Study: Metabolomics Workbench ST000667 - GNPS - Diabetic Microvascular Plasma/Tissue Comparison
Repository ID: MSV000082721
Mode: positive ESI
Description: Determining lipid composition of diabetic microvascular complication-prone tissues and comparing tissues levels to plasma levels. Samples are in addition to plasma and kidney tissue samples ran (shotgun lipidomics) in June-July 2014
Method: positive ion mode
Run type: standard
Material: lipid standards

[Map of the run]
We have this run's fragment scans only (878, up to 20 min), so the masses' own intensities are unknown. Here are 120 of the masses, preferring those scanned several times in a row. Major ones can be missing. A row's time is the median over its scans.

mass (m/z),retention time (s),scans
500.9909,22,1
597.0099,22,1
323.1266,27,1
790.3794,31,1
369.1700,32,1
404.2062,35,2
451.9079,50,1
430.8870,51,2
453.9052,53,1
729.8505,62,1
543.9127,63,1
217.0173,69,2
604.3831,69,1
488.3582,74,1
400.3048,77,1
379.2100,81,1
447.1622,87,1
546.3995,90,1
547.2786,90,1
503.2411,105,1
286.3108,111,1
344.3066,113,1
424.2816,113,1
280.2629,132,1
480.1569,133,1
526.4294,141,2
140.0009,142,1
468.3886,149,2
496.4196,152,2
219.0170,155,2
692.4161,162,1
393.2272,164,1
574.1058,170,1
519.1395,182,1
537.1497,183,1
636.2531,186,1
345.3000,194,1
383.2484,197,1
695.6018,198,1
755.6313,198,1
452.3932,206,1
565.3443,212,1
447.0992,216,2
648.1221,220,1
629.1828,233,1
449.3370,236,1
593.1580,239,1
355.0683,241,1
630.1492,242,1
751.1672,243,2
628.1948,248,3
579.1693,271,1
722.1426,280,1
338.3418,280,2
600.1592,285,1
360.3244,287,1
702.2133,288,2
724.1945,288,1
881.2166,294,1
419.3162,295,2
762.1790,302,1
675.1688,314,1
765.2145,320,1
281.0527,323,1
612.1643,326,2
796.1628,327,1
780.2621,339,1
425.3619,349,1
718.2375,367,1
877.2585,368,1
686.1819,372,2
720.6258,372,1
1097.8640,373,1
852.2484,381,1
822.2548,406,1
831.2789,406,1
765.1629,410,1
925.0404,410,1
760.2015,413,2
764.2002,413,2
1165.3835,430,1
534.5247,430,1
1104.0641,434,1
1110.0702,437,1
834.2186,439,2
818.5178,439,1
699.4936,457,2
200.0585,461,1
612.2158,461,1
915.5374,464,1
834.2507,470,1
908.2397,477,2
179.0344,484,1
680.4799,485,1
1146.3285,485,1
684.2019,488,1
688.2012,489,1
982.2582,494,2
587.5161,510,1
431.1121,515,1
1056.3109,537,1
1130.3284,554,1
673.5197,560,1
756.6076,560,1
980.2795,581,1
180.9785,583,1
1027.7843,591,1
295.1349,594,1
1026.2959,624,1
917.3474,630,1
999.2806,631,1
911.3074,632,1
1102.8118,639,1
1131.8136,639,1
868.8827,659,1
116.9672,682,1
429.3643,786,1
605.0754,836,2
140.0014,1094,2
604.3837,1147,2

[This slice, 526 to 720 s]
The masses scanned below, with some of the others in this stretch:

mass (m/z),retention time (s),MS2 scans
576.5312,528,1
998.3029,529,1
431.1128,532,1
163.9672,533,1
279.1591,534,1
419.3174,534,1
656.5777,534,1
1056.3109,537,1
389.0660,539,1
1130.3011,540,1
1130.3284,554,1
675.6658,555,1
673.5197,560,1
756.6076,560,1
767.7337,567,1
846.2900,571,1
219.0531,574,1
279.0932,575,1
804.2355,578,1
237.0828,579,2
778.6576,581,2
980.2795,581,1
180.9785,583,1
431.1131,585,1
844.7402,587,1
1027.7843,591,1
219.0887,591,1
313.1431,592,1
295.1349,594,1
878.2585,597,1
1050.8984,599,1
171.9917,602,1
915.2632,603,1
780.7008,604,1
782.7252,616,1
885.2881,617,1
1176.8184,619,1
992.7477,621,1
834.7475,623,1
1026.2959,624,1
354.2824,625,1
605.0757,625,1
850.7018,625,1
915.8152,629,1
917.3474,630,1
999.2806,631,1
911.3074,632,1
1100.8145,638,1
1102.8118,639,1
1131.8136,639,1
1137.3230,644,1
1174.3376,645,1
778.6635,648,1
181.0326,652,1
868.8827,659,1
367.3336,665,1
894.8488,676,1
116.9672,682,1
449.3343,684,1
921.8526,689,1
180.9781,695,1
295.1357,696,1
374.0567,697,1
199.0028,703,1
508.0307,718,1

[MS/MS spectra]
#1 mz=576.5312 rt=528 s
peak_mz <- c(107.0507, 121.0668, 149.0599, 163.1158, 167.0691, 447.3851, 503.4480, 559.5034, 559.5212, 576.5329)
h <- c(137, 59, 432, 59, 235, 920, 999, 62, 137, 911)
Tentatively icosyl 3-(3,5-ditert-butyl-4-hydroxyphenyl)propanoate, CCCCCCCCCCCCCCCCCCCCOC(=O)CCc1cc(C(C)(C)C)c(O)c(C(C)(C)C)c1 or a related isomer (C37H66O3, [M+NH4]+). Confidence 0.54. Likely class: Fatty Acyls.
Annotated peaks:
  576.5329 precursor
  559.5034 C37H67O3+ (loss of NH3)
  503.4480 C33H59O3+ (loss of C4H11N)
  447.3851 C29H51O3+
  167.0691 C9H11O3+
  149.0599 C9H9O2+
  107.0507 C7H7O+

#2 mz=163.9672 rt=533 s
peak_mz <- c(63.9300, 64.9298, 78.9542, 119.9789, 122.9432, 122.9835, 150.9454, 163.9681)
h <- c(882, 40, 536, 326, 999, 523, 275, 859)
Reads as inorganic or metal-containing ion. Confidence 0.80.

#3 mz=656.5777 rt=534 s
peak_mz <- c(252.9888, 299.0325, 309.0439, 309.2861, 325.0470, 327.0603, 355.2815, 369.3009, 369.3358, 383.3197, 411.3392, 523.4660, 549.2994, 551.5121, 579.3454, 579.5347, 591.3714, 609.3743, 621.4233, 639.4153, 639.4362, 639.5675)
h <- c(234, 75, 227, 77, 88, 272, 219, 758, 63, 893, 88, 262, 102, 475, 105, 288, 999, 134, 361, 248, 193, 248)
Tentative composition C39H78NO6+.

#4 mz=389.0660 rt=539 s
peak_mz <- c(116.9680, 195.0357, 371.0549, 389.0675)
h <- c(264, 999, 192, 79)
The ion at 195.0357 would be the monomer if this is a proton-bound dimer. Precursor loses H2O to 371.0549. Ranked ion formulas (unconfirmed): C13H18N4O6PS+ 0.09. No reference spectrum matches.

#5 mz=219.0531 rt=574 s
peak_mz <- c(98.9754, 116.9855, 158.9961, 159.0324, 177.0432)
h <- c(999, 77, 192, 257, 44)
Reads as metal adduct ion. Confidence 0.60.

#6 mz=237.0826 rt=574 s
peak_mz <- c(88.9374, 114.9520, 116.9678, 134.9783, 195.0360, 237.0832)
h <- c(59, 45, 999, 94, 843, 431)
Reads as inorganic or metal-containing ion. Confidence 0.93.

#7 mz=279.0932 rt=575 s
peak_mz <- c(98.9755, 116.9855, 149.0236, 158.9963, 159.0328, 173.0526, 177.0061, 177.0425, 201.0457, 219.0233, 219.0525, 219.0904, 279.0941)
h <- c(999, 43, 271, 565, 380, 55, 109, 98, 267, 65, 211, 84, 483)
Reads as metal adduct ion. Confidence 0.56.

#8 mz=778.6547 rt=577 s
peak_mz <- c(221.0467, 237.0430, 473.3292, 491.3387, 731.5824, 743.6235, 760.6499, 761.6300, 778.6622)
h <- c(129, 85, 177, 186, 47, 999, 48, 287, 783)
Precursor loses NH3 to 761.6300, H2O + NH3 to 743.6235. No formula scored well. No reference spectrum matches.

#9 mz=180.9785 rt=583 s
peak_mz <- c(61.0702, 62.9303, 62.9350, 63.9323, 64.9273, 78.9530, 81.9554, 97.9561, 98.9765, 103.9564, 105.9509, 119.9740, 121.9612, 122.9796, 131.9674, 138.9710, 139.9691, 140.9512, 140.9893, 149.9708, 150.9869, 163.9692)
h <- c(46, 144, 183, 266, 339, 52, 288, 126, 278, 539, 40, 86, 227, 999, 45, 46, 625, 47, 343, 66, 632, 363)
Reads as inorganic or metal-containing ion. Confidence 0.80.

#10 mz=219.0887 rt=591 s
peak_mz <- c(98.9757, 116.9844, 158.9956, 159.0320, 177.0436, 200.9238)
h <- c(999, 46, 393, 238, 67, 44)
Reads as metal adduct ion. Confidence 0.71.

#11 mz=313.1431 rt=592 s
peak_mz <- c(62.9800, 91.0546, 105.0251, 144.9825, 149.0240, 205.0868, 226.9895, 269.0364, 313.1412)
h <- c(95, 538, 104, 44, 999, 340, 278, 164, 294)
Likely Benzyl butyl phthalate, CCCCOC(=O)c1ccccc1C(=O)OCc1ccccc1 or a close isomer (C19H20O4, [M+H]+). Confidence 0.78. Likely class: Benzene and substituted derivatives.
Annotated peaks:
  313.1412 precursor
  205.0868 C12H13O3+
  149.0240 C8H5O3+
  91.0546 C7H7+
Structure candidates for C19H20O4 [M+H]+, most likely first:
  Benzyl butyl phthalate, CCCCOC(=O)c1ccccc1C(=O)OCc1ccccc1: 43%
  something else: 57%

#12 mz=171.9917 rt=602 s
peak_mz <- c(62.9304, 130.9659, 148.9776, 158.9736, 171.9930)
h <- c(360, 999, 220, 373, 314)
Reads as inorganic or metal-containing ion. Confidence 0.80.

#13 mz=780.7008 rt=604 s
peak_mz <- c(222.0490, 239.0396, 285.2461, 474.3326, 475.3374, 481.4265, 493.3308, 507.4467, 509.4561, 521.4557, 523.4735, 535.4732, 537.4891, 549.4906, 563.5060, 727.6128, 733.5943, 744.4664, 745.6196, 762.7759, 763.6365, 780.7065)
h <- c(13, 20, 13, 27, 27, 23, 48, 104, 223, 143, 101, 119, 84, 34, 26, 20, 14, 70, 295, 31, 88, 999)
The ion is C48H94NO6+. Confidence 1.00. Likely class: Glycerolipids.
Annotated peaks:
  780.7065 precursor
  563.5060 C36H67O4+
  549.4906 C35H65O4+
  537.4891 C34H65O4+
  535.4732 C34H63O4+
  523.4735 C33H63O4+
  521.4557 C33H61O4+
  509.4561 C32H61O4+
  507.4467 C32H59O4+
  481.4265 C30H57O4+

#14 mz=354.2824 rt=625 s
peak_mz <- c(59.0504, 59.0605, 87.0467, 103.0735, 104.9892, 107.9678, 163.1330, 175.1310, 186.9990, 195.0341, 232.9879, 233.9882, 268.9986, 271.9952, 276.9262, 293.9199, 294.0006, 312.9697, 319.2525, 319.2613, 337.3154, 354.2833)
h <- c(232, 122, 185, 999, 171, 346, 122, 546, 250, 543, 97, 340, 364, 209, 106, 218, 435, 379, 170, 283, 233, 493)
Low-mass fragments fit 59.0605 C2H7N2+, 59.0504 C3H7O+. No formula scored well. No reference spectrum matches.

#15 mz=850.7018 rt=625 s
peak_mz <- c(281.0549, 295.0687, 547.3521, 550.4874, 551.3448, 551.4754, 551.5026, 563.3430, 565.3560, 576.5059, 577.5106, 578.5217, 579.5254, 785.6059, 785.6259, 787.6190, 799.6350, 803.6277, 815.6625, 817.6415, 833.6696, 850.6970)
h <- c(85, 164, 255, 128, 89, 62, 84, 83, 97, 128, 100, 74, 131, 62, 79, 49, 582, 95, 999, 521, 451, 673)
Precursor loses NH3 to 833.6696, H2O + NH3 to 815.6625. No formula scored well. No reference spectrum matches.

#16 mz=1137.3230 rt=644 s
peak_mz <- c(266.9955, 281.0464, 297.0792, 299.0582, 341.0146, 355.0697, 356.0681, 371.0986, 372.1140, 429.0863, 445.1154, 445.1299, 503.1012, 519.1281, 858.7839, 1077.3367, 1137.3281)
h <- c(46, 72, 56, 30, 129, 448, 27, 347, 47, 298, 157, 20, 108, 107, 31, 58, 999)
Reads as siloxane background ion. Confidence 0.95.

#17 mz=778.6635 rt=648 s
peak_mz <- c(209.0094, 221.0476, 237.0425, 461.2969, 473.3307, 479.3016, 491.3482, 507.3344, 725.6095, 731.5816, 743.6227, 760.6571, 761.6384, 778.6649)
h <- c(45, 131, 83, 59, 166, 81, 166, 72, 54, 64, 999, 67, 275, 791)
Precursor loses NH3 to 761.6384, H2O + NH3 to 743.6227. No formula scored well. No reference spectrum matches.

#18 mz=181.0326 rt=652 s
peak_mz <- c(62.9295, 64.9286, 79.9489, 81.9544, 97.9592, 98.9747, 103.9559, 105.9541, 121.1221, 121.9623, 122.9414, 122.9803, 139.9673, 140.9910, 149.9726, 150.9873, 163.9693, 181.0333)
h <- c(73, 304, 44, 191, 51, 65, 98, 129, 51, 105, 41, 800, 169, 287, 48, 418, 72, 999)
Reads as inorganic or metal-containing ion. Confidence 0.80.

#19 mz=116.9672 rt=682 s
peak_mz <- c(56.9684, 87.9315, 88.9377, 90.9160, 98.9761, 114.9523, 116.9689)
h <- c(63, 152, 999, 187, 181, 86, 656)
Reads as inorganic or metal-containing ion. Confidence 0.80.

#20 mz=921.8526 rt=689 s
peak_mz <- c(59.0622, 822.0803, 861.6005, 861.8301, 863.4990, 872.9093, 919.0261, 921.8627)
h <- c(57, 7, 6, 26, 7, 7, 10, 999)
Precursor loses C2H4O2 to 861.8301. Low-mass fragments fit 59.0622 C2H7N2+. No formula scored well. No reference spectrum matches.

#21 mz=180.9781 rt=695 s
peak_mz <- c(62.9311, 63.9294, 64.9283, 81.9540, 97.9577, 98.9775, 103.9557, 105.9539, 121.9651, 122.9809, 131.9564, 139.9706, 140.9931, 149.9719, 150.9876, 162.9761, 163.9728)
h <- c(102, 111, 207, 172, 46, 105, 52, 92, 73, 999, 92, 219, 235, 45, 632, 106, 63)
Reads as inorganic or metal-containing ion. Confidence 0.80.

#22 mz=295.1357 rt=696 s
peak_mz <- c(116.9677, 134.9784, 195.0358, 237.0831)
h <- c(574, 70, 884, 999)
Tentative composition C19H19O3+. This ion alone may not settle the call. Much of the strong signal is not assigned to this ion.

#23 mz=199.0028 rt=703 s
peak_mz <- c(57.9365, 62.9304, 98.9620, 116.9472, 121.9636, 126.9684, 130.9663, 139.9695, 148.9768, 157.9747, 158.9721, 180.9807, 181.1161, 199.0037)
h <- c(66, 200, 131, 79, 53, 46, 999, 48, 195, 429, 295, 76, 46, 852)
Reads as inorganic or metal-containing ion. Confidence 0.80.

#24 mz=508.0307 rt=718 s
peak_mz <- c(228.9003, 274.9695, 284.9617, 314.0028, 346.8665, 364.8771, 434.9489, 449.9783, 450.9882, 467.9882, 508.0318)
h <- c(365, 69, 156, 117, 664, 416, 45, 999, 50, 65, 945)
Reads as inorganic or metal-containing ion. Confidence 0.80.

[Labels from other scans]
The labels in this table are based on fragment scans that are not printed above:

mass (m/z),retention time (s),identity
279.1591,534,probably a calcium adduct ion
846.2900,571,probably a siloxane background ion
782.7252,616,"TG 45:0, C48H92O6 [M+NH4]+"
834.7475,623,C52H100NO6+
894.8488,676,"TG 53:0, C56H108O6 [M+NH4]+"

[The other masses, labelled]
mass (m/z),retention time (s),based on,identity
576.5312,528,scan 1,"tentatively icosyl 3-(3,5-ditert-butyl-4-hydroxyphenyl)propanoate or an isomer, C37H66O3 [M+NH4]+, usually a lab contaminant"
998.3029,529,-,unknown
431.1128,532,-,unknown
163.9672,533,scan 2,probably an inorganic or metal-containing ion
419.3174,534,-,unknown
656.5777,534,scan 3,tentatively C39H78NO6+
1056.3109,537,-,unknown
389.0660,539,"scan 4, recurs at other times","unknown (perhaps background, or a peak's tail)"
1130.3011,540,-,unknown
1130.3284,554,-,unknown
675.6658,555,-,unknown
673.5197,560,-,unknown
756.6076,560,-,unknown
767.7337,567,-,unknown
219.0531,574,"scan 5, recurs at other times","probably a metal adduct ion (perhaps background, or a peak's tail)"
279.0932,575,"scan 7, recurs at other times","probably a metal adduct ion (perhaps background, or a peak's tail)"
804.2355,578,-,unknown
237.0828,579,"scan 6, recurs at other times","probably an inorganic or metal-containing ion (perhaps background, or a peak's tail)"
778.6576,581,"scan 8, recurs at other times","unknown (perhaps background, or a peak's tail)"
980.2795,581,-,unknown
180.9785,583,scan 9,probably an inorganic or metal-containing ion
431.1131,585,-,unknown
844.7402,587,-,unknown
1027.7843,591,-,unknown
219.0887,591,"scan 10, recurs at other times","probably a metal adduct ion (perhaps background, or a peak's tail)"
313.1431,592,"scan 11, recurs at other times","likely Benzyl butyl phthalate or an isomer, C19H20O4 [M+H]+, usually a lab contaminant (perhaps background, or a peak's tail)"
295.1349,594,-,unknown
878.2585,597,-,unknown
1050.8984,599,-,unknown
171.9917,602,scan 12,probably an inorganic or metal-containing ion
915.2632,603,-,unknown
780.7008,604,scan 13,C48H94NO6+
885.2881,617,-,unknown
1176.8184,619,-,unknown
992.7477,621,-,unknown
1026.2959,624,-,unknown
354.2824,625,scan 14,unknown
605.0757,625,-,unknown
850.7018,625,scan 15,unknown
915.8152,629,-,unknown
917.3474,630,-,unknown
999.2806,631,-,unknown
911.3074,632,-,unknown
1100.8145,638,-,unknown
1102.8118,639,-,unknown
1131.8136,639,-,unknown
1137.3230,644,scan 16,probably a siloxane background ion
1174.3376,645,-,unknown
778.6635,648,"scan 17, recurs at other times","unknown (perhaps background, or a peak's tail)"
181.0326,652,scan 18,probably an inorganic or metal-containing ion
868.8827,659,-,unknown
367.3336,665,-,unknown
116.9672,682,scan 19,probably an inorganic or metal-containing ion
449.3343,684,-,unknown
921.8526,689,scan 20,unknown
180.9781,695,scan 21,probably an inorganic or metal-containing ion
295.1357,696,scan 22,tentatively C19H19O3+ (the spectrum may be mixed)
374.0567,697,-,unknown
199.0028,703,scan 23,probably an inorganic or metal-containing ion
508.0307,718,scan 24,probably an inorganic or metal-containing ion